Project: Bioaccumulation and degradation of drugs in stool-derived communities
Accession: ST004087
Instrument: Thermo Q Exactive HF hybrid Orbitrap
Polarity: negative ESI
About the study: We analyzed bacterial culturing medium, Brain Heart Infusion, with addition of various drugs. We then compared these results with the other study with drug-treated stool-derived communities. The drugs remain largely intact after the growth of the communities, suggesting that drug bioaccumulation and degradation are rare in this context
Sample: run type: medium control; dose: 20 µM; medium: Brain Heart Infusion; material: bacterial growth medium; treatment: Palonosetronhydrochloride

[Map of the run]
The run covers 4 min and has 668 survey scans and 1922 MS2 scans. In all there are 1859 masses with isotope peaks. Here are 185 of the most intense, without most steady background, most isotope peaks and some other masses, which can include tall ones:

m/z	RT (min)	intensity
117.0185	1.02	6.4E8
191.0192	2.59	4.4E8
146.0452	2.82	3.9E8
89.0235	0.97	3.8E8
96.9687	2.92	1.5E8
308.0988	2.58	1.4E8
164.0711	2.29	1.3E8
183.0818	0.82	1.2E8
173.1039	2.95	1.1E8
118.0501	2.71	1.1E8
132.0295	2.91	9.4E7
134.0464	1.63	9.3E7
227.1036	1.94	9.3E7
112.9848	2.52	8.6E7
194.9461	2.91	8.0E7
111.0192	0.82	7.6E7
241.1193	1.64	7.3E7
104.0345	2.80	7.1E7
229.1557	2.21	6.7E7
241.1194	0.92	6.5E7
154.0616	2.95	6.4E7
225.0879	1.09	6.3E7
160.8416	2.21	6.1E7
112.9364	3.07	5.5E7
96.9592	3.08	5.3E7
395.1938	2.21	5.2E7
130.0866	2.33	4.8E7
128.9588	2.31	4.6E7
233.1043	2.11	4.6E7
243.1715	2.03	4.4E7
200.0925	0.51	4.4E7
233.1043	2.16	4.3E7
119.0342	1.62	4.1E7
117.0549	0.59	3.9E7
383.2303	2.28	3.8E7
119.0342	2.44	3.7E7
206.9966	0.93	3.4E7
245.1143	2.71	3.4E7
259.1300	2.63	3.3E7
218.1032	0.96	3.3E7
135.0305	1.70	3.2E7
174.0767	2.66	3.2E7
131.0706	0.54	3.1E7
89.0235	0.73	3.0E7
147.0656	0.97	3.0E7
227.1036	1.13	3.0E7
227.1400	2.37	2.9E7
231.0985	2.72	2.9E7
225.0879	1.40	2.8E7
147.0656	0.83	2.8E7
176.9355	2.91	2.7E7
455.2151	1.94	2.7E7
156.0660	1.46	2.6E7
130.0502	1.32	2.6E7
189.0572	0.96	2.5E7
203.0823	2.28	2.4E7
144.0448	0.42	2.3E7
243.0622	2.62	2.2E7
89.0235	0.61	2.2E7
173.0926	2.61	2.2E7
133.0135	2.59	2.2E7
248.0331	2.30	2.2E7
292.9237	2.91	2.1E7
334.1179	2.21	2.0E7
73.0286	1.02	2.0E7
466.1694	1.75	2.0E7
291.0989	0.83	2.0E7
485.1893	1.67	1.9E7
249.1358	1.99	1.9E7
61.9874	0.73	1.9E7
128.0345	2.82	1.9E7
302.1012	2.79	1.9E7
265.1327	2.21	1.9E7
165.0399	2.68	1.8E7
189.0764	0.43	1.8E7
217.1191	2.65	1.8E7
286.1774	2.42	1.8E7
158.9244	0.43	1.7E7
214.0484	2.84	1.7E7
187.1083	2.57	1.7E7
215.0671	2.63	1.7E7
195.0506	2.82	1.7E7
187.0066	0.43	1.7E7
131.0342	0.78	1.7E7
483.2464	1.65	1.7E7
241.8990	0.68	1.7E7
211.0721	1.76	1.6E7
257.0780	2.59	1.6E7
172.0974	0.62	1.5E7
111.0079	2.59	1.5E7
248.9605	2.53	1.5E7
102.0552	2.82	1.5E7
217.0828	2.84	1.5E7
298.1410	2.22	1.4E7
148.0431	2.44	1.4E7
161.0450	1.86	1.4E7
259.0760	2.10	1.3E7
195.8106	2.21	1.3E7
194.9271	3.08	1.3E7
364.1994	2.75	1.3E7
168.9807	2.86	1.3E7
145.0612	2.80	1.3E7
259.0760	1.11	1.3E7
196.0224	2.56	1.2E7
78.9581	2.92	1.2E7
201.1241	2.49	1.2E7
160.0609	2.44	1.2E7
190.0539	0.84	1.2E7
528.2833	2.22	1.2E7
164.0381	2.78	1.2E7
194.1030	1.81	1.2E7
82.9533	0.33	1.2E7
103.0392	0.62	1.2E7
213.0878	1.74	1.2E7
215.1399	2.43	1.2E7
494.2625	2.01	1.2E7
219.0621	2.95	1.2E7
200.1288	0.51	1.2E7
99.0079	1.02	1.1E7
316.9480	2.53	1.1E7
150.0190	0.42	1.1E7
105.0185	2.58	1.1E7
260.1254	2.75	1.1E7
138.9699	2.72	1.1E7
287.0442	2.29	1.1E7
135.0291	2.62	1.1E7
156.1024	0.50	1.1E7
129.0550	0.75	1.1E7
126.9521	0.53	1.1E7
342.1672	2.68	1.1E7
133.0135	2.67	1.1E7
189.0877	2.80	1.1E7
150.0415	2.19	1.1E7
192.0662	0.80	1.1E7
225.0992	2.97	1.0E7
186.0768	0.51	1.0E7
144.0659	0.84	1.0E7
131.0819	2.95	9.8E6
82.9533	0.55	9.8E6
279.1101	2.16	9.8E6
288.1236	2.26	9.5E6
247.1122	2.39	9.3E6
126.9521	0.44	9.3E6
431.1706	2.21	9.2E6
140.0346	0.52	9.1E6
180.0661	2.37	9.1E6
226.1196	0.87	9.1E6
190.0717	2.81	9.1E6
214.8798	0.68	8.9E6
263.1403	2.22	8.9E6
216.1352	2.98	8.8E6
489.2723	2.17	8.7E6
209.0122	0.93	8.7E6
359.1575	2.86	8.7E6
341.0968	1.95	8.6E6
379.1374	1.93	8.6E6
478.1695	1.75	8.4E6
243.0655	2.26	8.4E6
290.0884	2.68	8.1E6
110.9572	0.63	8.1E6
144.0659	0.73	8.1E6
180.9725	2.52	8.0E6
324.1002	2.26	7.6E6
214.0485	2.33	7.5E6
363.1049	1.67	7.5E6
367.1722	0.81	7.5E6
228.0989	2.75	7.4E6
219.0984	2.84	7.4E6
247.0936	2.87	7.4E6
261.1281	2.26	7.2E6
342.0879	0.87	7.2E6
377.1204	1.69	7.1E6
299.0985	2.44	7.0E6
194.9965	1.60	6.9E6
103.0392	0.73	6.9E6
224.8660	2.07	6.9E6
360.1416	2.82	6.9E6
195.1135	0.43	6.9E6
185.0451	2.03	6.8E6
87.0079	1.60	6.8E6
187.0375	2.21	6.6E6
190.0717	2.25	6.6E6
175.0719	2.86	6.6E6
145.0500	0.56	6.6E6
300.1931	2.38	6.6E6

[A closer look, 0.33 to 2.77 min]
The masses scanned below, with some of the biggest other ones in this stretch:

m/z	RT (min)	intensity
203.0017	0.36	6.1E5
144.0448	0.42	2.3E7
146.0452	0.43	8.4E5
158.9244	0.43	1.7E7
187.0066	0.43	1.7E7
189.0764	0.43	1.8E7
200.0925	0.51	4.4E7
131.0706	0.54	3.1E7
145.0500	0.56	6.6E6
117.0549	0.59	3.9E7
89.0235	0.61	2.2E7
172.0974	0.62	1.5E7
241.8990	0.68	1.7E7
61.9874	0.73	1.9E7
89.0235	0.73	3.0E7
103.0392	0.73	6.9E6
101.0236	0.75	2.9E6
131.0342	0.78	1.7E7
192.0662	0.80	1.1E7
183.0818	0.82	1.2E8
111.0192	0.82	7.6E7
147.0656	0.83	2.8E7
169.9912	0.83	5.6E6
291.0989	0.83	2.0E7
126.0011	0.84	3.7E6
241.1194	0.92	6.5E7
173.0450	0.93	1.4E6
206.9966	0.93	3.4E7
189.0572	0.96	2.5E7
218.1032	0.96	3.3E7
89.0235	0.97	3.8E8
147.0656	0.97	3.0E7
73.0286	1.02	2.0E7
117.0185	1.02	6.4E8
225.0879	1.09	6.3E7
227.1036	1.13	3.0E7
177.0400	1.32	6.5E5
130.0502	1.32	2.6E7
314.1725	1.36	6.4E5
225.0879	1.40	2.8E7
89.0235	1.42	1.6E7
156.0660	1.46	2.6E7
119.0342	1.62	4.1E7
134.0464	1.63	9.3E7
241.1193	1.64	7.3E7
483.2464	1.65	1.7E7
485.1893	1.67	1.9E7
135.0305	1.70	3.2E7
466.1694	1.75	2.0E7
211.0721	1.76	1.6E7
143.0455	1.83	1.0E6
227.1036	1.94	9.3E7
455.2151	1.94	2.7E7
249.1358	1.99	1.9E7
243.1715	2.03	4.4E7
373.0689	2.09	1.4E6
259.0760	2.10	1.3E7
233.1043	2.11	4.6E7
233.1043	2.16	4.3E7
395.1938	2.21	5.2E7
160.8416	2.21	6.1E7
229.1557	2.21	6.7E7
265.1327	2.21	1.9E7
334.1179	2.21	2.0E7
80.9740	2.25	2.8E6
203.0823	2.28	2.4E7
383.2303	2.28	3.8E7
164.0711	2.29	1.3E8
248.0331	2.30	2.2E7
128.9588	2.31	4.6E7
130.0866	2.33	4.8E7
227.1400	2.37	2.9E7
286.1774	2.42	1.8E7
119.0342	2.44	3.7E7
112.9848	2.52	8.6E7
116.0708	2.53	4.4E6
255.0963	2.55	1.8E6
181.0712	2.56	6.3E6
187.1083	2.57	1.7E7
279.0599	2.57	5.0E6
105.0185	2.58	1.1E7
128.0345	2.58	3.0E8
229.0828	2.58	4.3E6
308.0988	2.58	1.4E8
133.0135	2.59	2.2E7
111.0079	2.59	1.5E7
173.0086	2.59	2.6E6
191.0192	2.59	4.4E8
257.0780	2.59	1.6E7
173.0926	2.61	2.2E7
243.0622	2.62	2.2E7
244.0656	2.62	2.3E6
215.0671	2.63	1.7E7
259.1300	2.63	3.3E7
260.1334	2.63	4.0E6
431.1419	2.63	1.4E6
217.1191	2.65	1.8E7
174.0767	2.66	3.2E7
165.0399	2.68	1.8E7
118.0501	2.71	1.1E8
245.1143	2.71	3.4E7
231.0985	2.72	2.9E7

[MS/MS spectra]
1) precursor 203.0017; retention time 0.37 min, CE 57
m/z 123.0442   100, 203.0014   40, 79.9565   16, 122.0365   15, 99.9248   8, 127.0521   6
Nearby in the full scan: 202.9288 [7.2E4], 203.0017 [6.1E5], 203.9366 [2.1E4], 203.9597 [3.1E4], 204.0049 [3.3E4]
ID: C7H7O5S-; most likely C7H8O5S as [M-H]-. No structure assigned. Likely class: Organic sulfuric acids and derivatives.
Ranked candidates for C7H8O5S [M-H]-: 0.09 (2-hydroxy-6-methylphenyl) hydrogen sulfate, Cc1cccc(O)c1OS(=O)(=O)O | 0.07 (2-hydroxy-3-methylphenyl) hydrogen sulfate, Cc1cccc(OS(=O)(=O)O)c1O | 0.06 Cc1ccc(OS(=O)(=O)O)c(O)c1 | 0.04 2-Hydroxy-5-methylphenyl hydrogen sulfate, Cc1ccc(O)c(OS(=O)(=O)O)c1 | 0.74 none of these

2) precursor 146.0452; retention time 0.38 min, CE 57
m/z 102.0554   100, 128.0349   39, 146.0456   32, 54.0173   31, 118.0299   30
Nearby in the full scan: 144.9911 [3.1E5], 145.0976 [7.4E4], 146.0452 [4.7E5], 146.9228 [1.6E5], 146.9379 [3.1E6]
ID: Best structure, with high confidence: glutamic acid, NC(CCC(=O)O)C(=O)O (C5H9NO4, [M-H]-). Likely class: Carboxylic acids and derivatives.
Ranked candidates for C5H9NO4 [M-H]-: 0.92 glutamic acid, NC(CCC(=O)O)C(=O)O | 0.08 none of these

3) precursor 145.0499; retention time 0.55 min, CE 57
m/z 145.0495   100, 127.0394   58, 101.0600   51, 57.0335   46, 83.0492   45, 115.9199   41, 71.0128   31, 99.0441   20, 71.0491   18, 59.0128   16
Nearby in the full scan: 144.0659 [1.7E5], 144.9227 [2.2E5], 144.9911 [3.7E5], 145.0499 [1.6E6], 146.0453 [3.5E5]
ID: Composition C6H9O4-; not identified further.

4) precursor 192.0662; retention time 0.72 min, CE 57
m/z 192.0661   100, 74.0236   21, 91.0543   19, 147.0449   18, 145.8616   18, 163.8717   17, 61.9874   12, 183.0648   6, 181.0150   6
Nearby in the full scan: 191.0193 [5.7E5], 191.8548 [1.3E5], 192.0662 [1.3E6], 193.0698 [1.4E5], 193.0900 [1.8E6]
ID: Composition C10H10NO3-; not identified further. Likely class: Carboxylic acids and derivatives.

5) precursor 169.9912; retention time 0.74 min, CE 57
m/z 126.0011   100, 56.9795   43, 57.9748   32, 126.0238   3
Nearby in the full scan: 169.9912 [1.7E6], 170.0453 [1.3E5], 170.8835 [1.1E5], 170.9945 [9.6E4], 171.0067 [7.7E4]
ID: C6H4NO3S-; most likely C6H5NO3S as [M-H]-. No structure assigned.
Ranked candidates for C6H5NO3S [M-H]-: 0.23 2-acetyl-1,3-thiazole-4-carboxylic acid, CC(=O)c1nc(C(=O)O)cs1 | 0.04 5-acetyl-1,3-thiazole-2-carboxylic acid, CC(=O)c1cnc(C(=O)O)s1 | 0.03 2-acetyl-1,3-thiazole-5-carboxylic acid, CC(=O)c1ncc(C(=O)O)s1 | 0.70 none of these

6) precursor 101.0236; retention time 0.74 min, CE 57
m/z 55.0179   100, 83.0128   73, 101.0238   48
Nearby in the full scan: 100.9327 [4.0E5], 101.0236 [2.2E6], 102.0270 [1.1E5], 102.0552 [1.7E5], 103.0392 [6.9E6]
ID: Composition C4H5O3-; not identified further.

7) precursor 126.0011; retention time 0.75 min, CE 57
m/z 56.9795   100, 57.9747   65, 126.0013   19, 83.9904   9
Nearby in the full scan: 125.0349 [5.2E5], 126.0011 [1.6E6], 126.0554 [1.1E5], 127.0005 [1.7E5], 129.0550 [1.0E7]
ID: Appears at about the same time as scan 5, whose fragments include this mass, so it may be a piece formed before the scan. Without that clue: C5H4NOS-; most likely C5H5NOS as [M-H]-. No structure assigned.
Ranked candidates for C5H5NOS [M-H]-: 0.11 2-sulfanyl-1H-pyridin-4-one, O=c1cc[nH]c(S)c1 | 0.04 2-Acetylthiazole, CC(=O)c1nccs1 | 0.85 none of these

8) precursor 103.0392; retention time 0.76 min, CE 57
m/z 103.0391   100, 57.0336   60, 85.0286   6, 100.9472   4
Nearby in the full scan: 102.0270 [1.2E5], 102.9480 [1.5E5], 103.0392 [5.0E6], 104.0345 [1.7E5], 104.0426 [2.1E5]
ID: Composition C4H7O3-; not identified further.

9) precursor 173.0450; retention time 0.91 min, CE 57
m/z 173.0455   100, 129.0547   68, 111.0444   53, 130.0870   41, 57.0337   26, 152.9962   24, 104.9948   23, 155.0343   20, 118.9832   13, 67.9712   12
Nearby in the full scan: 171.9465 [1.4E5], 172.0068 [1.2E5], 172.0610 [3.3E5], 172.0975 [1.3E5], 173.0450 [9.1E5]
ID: Composition C7H9O5-; not identified further.

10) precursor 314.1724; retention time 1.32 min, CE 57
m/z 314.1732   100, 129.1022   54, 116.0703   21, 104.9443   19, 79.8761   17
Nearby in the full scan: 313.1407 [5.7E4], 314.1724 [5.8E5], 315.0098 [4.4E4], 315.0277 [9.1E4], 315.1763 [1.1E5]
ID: Ion formula probably C14H24N3O5-. A better scan would help confirm this.

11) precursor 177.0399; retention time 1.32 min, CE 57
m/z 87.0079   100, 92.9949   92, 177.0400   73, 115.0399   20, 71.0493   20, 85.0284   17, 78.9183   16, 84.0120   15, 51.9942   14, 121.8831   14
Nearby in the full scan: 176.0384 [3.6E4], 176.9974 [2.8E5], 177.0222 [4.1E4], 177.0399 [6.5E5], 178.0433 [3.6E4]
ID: Composition C6H9O6-; not identified further.

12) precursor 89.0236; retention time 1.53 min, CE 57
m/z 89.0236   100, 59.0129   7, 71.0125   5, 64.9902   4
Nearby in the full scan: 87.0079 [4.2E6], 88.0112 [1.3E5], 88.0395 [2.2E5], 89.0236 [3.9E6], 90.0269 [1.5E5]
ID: Composition C3H5O3-; not identified further. May be an in-source fragment.

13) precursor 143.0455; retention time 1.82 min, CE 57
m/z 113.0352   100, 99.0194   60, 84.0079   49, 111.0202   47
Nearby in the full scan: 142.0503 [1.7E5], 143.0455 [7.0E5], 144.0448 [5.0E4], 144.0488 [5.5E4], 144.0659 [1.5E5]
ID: C5H7N2O3-; most likely C5H8N2O3 as [M-H]-. No structure assigned.
Ranked candidates for C5H8N2O3 [M-H]-: 0.48 3-(hydroxymethyl)piperazine-2,5-dione, O=C1CNC(=O)C(CO)N1 | 0.03 3-(methoxymethyl)imidazolidine-2,4-dione, COCN1C(=O)CNC1=O | 0.49 none of these

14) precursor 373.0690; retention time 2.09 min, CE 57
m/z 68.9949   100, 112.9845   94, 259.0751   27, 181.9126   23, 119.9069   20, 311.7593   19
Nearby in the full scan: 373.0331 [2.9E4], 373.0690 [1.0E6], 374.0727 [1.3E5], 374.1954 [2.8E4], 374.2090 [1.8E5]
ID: Composition C12H16F3N2O6S-; not identified further. Likely class: Carboxylic acids and derivatives. Another ion of the same compound would help confirm this.

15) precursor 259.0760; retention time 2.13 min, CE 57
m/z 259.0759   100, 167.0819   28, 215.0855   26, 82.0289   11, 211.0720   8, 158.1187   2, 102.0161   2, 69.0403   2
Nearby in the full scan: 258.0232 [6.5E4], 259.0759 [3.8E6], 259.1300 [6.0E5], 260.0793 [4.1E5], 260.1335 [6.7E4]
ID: Losses from the precursor: CO2 to 215.0855, CH4S to 211.0720. [M-H]- of C10H16N2O4S; probably PyroGlu-Met, CSCCC(NC(=O)C1CCC(=O)N1)C(=O)O or a near isomer.

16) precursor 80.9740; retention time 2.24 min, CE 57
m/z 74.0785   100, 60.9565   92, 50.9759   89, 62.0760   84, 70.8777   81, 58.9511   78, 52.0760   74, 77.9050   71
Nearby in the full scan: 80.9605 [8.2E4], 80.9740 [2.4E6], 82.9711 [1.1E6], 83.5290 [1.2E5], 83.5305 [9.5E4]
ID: Reads as inorganic or metal-containing ion.

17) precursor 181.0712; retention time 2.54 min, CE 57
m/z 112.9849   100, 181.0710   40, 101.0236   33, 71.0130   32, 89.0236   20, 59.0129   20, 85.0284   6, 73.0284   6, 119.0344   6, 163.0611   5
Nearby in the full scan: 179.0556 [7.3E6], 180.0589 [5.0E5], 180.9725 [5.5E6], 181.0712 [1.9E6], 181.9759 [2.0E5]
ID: [M-H]- of C6H14O6; probably Mannitol, OCC(O)C(O)C(O)C(O)CO or a near isomer. Likely class: Organooxygen compounds. The spectrum may be mixed.

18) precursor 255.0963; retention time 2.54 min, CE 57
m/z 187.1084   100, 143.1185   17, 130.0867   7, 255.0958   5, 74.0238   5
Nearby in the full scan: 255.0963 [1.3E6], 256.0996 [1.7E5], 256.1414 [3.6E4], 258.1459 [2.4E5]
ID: C9H16N2NaO5-; most likely C8H16N2O3 as [M-H+HCOONa]-. No structure assigned. Another ion of the same compound would help confirm this.

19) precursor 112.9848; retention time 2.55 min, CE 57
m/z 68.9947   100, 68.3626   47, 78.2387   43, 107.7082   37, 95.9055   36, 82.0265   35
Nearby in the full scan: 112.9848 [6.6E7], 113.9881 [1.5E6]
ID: Losses from the precursor: CO2 to 68.9947. [M-H]- of C2HF3O2; best candidate, uncertain: Trifluoroacetic acid, O=C(O)C(F)(F)F. Some main peaks are unassigned, so the spectrum may be mixed.

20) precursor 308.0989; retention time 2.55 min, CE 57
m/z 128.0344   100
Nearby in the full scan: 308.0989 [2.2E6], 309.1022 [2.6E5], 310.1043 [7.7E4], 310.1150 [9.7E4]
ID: Losses from the precursor: C6H12O6 to 128.0344. Ion formula probably C11H18NO9-.
Ranked candidates for C11H19NO9 [M-H]-: 0.42 NC(CCC(=O)OC1OC(CO)C(O)C(O)C1O)C(=O)O | 0.58 none of these

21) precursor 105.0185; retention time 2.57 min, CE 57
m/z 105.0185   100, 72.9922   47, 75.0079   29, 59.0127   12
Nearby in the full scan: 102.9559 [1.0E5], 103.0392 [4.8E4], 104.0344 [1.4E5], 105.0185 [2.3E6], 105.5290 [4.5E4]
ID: Losses from the precursor: CH2O to 75.0079, CH4O to 72.9922, CH2O2 to 59.0127. Ion formula probably C3H5O4-.

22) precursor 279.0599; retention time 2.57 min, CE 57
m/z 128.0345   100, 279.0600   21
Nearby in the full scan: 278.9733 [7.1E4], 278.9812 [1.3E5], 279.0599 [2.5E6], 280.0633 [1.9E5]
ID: [M+Na-2H]- of C10H14N2O6; a weak lead is PyroGlu-Glu, O=C(O)CCC(NC(=O)C1CCC(=O)N1)C(=O)O or something close to it. Likely class: Carboxylic acids and derivatives. Another ion of the same compound would help confirm this.

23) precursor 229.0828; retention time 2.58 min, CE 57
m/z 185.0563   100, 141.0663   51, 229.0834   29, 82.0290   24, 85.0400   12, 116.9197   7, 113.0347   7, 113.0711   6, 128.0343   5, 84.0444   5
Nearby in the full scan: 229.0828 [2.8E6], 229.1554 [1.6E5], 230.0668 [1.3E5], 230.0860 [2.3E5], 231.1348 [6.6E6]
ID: [M-H]- of C9H14N2O5; probably CC(O)C(NC(=O)C1CCC(=O)N1)C(=O)O or a near isomer. Likely class: Carboxylic acids and derivatives.

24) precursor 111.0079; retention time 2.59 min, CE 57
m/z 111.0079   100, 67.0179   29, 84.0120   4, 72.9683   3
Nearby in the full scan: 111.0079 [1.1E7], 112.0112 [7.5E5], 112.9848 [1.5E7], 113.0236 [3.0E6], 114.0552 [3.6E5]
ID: Losses from the precursor: CO2 to 67.0179. C5H3O3-; most likely C5H4O3 as [M-H]-. No structure assigned. A better scan would help confirm this.
Ranked candidates for C5H4O3 [M-H]-: 0.32 3-Furoic acid, O=C(O)c1ccoc1 | 0.05 5-oxo-2H-furan-3-carbaldehyde, O=CC1=CC(=O)OC1 | 0.04 2-Furoic acid, O=C(O)c1ccco1 | 0.59 none of these

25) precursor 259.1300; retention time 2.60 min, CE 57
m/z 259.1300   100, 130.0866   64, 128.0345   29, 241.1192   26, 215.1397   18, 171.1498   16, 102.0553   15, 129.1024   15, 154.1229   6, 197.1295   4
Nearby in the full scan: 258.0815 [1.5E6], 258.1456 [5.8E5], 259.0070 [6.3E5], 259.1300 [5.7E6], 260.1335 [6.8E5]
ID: Losses from the precursor: H2O to 241.1192, CO2 to 215.1397, C5H7NO3 to 130.0866. [M-H]- of C11H20N2O5; a weak lead is Leu-Glu, CC(C)CC(N)C(=O)NC(CCC(=O)O)C(=O)O or something close to it. Likely class: Carboxylic acids and derivatives.
Ranked candidates for C11H20N2O5 [M-H]-: 0.10 Leu-Glu, CC(C)CC(N)C(=O)NC(CCC(=O)O)C(=O)O | 0.07 Isoleucylglutamate, CCC(C)C(N)C(=O)NC(CCC(=O)O)C(=O)O | 0.83 none of these

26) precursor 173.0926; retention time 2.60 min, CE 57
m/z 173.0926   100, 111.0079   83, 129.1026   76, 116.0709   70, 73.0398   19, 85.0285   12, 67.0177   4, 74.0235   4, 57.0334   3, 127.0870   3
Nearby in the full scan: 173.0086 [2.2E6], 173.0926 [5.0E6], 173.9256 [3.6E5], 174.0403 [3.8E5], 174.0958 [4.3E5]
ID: Losses from the precursor: CO2 to 129.1026. [M-H]- of C7H14N2O3; a weak lead is Gly-Val, CC(C)C(NC(=O)CN)C(=O)O or something close to it. Likely class: Carboxylic acids and derivatives.

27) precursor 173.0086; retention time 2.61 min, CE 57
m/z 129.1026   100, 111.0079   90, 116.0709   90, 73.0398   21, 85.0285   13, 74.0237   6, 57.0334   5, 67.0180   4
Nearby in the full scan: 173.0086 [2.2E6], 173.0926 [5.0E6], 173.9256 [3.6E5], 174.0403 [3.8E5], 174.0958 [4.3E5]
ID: C6H5O6-; most likely C6H6O6 as [M-H]-. No structure assigned. The spectrum may be mixed.

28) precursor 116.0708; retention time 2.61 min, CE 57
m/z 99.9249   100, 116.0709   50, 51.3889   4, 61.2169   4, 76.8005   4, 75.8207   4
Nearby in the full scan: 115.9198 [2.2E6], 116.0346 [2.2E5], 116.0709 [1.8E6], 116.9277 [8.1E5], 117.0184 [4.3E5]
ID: Composition C5H10NO2-; not identified further. A better scan would help confirm this. The spectrum may be mixed.

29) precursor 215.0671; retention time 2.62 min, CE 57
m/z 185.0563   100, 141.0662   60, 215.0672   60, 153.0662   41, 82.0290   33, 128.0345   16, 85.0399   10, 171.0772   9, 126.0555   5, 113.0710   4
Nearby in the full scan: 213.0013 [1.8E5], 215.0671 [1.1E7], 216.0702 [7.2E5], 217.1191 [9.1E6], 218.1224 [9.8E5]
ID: Losses from the precursor: CH2O to 185.0563, C2H2O3 to 141.0662. [M-H]- of C8H12N2O5; probably O=C1CCC(C(=O)NC(CO)C(=O)O)N1 or a near isomer. Likely class: Carboxylic acids and derivatives.

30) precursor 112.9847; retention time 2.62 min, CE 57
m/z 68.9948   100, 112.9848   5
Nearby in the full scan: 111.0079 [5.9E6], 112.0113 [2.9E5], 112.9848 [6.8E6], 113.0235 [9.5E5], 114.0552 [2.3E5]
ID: Losses from the precursor: CO2 to 68.9948. Likely Trifluoroacetic acid, O=C(O)C(F)(F)F (C2HF3O2, [M-H]-). Likely class: Carboxylic acids and derivatives.
Ranked candidates for C2HF3O2 [M-H]-: 0.82 Trifluoroacetic acid, O=C(O)C(F)(F)F | 0.18 none of these

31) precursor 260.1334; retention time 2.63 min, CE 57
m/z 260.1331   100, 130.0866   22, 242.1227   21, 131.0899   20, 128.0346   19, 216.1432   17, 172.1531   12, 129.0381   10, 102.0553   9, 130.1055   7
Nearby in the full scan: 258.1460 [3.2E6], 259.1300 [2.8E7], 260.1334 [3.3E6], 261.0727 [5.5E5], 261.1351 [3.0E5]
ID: Losses from the precursor: H2O to 242.1227, CO2 to 216.1432, C5H7NO3 to 131.0899. Composition C11H19N2O5-; not identified further. What was isolated is the M+1 isotope of that ion.

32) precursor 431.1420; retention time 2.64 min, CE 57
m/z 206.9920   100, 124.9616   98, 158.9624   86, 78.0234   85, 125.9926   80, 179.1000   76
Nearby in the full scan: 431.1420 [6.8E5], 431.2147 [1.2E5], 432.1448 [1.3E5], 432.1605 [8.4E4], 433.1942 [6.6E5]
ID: Composition C16H23N4O10-; not identified further. Another ion of the same compound would help confirm this.

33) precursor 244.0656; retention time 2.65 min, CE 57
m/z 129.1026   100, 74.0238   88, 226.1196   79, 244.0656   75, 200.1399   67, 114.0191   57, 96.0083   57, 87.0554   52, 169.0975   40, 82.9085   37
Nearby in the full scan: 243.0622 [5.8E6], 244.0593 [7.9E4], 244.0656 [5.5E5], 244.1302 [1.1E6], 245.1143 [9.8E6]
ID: Composition C9H11N2O6-; not identified further. What was isolated is the M+1 isotope of that ion. The spectrum may be mixed.

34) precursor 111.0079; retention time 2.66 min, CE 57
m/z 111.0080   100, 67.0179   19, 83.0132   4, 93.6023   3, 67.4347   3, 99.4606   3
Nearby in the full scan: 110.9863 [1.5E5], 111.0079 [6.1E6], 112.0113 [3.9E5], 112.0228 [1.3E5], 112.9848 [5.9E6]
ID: Losses from the precursor: CO to 83.0132, CO2 to 67.0179. C5H3O3-; most likely C5H4O3 as [M-H]-. No structure assigned. A better scan would help confirm this.
Ranked candidates for C5H4O3 [M-H]-: 0.32 3-Furoic acid, O=C(O)c1ccoc1 | 0.07 2-Furoic acid, O=C(O)c1ccco1 | 0.03 5-oxo-2H-furan-3-carbaldehyde, O=CC1=CC(=O)OC1 | 0.58 none of these

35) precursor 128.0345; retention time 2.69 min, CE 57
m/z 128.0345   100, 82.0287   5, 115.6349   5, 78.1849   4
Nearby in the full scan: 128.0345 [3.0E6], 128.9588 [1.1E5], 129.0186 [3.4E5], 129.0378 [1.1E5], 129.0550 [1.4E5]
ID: Losses from the precursor: CH2O2 to 82.0287. Composition C5H6NO3-; not identified further. A better scan would help confirm this.

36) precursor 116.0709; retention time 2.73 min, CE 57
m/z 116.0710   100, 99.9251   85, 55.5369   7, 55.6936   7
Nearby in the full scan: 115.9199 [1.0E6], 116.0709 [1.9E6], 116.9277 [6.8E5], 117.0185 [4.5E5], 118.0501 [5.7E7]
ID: Composition C5H10NO2-; not identified further. A better scan would help confirm this.

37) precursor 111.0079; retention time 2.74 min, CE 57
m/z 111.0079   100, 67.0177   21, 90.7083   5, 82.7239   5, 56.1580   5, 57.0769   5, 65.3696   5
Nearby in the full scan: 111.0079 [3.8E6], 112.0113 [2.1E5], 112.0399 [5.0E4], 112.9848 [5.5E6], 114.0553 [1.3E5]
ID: Losses from the precursor: CO2 to 67.0177. Composition C5H3O3-; not identified further. A better scan would help confirm this.

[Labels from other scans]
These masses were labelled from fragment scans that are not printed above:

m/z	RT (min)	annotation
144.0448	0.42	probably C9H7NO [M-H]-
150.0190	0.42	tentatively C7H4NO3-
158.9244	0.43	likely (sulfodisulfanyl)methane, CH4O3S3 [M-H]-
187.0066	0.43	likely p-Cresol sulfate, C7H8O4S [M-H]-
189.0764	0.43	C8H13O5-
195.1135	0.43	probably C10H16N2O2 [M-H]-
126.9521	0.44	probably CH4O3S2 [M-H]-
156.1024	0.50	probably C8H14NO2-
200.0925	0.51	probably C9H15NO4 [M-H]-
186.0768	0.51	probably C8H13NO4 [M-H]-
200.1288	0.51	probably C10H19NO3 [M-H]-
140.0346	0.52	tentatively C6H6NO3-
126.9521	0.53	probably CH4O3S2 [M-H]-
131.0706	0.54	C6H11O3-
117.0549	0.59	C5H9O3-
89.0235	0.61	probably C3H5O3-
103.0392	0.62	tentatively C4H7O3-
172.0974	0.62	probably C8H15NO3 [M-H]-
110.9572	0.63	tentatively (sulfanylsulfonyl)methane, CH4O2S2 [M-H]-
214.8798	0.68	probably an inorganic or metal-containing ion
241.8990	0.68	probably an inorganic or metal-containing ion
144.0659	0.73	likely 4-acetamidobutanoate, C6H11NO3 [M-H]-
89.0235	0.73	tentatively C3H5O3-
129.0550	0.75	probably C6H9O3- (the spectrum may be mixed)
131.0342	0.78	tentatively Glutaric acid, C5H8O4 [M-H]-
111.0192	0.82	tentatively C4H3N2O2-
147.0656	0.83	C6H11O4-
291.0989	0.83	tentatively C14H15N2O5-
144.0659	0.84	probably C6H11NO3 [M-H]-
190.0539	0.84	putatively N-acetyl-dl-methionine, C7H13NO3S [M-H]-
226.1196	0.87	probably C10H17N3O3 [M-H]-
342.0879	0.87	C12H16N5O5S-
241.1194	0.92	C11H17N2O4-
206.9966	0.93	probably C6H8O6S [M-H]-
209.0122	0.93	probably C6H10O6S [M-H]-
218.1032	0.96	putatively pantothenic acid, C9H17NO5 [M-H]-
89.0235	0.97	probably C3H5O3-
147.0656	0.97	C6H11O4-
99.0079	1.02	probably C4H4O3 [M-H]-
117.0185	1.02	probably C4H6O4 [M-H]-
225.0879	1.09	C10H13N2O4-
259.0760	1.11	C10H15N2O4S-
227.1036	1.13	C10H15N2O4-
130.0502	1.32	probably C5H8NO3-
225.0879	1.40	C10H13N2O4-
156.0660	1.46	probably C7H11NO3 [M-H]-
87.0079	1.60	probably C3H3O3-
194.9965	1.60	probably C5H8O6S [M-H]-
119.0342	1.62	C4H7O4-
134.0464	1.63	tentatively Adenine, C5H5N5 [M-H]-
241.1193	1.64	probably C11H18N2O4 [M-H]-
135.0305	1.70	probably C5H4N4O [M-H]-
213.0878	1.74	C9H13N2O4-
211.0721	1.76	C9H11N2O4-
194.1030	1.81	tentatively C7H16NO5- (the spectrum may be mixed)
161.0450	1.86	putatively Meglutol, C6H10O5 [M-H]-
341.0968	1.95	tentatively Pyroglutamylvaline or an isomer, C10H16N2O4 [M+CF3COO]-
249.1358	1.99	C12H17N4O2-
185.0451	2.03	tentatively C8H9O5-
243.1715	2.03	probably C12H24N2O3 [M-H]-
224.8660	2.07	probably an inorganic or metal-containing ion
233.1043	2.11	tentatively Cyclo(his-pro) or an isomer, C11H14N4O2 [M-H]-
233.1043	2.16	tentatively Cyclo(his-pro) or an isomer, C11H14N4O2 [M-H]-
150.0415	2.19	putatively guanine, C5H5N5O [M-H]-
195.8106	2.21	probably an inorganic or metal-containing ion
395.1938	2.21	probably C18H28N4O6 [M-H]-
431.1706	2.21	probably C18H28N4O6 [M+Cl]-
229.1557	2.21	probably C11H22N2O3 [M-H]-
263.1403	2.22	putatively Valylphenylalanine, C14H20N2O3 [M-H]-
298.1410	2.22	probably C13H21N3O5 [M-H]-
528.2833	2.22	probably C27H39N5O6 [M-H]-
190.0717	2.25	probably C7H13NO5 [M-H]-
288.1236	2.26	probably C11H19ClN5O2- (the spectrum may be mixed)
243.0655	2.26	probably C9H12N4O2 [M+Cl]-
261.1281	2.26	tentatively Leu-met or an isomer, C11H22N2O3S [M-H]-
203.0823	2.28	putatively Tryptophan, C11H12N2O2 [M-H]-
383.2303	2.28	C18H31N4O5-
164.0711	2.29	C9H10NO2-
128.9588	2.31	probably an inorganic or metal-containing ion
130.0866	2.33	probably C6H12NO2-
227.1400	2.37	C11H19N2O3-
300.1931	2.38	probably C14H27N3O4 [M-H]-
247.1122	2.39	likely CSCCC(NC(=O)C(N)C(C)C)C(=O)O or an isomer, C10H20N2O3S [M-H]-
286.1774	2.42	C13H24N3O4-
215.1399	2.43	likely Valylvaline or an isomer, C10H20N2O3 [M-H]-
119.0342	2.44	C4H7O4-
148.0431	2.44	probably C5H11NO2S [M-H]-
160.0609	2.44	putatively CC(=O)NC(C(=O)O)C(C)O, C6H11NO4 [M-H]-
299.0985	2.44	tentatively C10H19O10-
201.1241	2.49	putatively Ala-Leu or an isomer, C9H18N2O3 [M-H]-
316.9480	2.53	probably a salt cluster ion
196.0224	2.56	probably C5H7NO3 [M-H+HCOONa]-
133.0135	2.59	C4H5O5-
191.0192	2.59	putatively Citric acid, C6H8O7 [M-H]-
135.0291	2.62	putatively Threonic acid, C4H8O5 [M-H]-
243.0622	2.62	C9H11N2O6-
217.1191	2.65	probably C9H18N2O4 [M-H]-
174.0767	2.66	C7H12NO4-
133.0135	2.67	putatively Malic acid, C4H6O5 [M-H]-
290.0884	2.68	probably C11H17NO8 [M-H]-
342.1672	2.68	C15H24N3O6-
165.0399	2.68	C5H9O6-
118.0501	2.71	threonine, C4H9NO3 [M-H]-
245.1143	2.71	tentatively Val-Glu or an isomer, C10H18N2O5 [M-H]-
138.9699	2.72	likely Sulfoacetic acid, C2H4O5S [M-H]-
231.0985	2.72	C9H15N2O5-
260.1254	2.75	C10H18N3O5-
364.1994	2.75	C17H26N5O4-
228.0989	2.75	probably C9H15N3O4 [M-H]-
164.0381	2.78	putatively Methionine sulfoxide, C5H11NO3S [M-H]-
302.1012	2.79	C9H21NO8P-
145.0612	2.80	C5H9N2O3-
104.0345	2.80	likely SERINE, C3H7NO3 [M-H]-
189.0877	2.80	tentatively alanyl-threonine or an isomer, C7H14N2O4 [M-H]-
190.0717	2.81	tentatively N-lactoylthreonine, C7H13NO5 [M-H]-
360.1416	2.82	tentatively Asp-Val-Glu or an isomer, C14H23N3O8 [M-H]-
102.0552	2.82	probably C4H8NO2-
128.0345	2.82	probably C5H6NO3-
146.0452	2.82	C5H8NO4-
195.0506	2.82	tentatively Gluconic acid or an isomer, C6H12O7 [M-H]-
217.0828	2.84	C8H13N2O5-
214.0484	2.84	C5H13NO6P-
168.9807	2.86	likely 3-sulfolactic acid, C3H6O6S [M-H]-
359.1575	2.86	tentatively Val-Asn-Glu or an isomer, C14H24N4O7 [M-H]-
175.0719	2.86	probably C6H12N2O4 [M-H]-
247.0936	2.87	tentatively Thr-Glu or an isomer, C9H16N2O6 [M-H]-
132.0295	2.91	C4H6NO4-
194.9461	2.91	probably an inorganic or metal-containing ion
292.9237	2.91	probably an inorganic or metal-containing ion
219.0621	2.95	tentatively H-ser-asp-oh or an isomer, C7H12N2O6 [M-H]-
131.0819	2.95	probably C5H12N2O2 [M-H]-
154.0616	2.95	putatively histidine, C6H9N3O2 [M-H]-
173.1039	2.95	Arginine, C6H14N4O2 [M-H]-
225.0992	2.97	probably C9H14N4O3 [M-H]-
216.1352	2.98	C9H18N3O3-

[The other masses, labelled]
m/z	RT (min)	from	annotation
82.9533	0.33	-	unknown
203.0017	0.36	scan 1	probably C7H8O5S [M-H]-
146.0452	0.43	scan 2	glutamic acid, C5H9NO4 [M-H]-
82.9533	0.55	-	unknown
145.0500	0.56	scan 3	C6H9O4-
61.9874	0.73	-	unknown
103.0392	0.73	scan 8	C4H7O3-
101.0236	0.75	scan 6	C4H5O3-
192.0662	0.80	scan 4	C10H10NO3-
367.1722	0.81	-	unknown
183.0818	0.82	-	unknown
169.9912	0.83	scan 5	probably C6H5NO3S [M-H]-
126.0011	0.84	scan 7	probably C5H5NOS [M-H]-
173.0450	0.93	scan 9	C7H9O5-
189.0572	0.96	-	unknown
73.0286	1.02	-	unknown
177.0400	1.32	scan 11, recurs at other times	C6H9O6- (perhaps background, or a peak's tail)
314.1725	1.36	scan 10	tentatively C14H24N3O5-
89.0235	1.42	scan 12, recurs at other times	probably C3H5O3- (perhaps background, or a peak's tail)
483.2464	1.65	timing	probably [2M-H]- of the molecule that gives 241.1193 (C11H18N2O4)
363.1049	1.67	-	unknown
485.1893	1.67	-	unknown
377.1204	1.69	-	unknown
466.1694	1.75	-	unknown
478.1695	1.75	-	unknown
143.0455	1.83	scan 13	probably C5H8N2O3 [M-H]-
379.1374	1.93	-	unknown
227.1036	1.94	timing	probably [M-H]- of the molecule that gives 341.0968 (tentatively Pyroglutamylvaline or an isomer)
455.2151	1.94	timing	probably [2M-H]- of the molecule that gives 341.0968 (tentatively Pyroglutamylvaline or an isomer)
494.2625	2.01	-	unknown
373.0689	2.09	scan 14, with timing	probably [M+CF3COO]- of the molecule that gives 259.0760 (likely PyroGlu-Met or an isomer)
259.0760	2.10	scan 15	likely PyroGlu-Met or an isomer, C10H16N2O4S [M-H]-
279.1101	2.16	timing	probably [M+HCOO]- of the molecule that gives 233.1043 (tentatively Cyclo(his-pro) or an isomer)
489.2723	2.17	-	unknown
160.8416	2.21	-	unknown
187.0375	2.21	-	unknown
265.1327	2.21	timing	probably [M+Cl]- of the molecule that gives 229.1557 (C11H22N2O3)
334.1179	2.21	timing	probably [M+Cl]- of the molecule that gives 298.1410 (C13H21N3O5)
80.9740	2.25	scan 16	probably an inorganic or metal-containing ion
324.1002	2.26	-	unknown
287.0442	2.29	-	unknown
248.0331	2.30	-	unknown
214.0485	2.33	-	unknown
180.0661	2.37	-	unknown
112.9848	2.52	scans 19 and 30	likely Trifluoroacetic acid, C2HF3O2 [M-H]-, usually a lab contaminant
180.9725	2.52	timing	probably [M-H+HCOONa]- of the molecule that gives 112.9848 (likely Trifluoroacetic acid), usually a lab contaminant
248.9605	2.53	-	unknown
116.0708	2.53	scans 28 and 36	probably C5H10NO2- (the spectrum may be mixed)
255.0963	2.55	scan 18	probably C8H16N2O3 [M-H+HCOONa]-
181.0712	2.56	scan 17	likely Mannitol or an isomer, C6H14O6 [M-H]- (the spectrum may be mixed)
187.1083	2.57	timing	probably [M-H]- of the molecule that gives 255.0963 (C8H16N2O3)
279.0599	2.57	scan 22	tentatively PyroGlu-Glu or an isomer, C10H14N2O6 [M+Na-2H]-
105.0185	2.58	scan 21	tentatively C3H5O4-
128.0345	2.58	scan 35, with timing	probably [M-H]- of the molecule that gives 196.0224 (C5H7NO3)
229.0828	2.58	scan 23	likely CC(O)C(NC(=O)C1CCC(=O)N1)C(=O)O or an isomer, C9H14N2O5 [M-H]-
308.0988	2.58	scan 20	tentatively C11H18NO9-
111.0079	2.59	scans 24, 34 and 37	probably C5H4O3 [M-H]-
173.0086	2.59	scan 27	probably C6H6O6 [M-H]- (the spectrum may be mixed)
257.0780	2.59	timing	probably [M-H]- of the molecule that gives 279.0599 (tentatively PyroGlu-Glu or an isomer)
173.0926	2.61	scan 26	tentatively Gly-Val or an isomer, C7H14N2O3 [M-H]-
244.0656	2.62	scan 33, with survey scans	probably an isotope peak of 243.0622
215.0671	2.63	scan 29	likely O=C1CCC(C(=O)NC(CO)C(=O)O)N1 or an isomer, C8H12N2O5 [M-H]-
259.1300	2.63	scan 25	tentatively Leu-Glu or an isomer, C11H20N2O5 [M-H]-
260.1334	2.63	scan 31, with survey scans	probably an isotope peak of 259.1300
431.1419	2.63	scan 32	probably C16H23N4O10-
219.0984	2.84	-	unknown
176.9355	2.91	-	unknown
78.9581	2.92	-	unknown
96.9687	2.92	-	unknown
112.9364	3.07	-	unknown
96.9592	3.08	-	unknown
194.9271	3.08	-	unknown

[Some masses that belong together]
- At 1.64 min, 2 masses probably come from one molecule, C11H18N2O4: 241.1193 [M-H]- and 483.2464 [2M-H]-.
- At 1.95 min, 3 masses probably come from one molecule, tentatively Pyroglutamylvaline or an isomer (C10H16N2O4): 341.0968 [M+CF3COO]-, 227.1036 [M-H]- and 455.2151 [2M-H]-.
- At 2.10 min, 2 masses probably come from one molecule, likely PyroGlu-Met or an isomer (C10H16N2O4S): 259.0760 [M-H]- and 373.0689 [M+CF3COO]-.
- At 2.16 min, 2 masses probably come from one molecule, tentatively Cyclo(his-pro) or an isomer (C11H14N4O2): 233.1043 [M-H]- and 279.1101 [M+HCOO]-.
- At 2.21 min, 2 masses probably come from one molecule, C11H22N2O3: 229.1557 [M-H]- and 265.1327 [M+Cl]-.
- At 2.22 min, 2 masses probably come from one molecule, C13H21N3O5: 298.1410 [M-H]- and 334.1179 [M+Cl]-.
- At 2.52 min, 2 masses probably come from one molecule, likely Trifluoroacetic acid (C2HF3O2), usually a lab contaminant: 112.9848 [M-H]- and 180.9725 [M-H+HCOONa]-.
- At 2.55 min, 2 masses probably come from one molecule, C8H16N2O3: 255.0963 [M-H+HCOONa]- and 187.1083 [M-H]-.
- At 2.56 min, 2 masses probably come from one molecule, C5H7NO3: 196.0224 [M-H+HCOONa]- and 128.0345 [M-H]-.
- At 2.57 min, 2 masses probably come from one molecule, tentatively PyroGlu-Glu or an isomer (C10H14N2O6): 279.0599 [M+Na-2H]- and 257.0780 [M-H]-.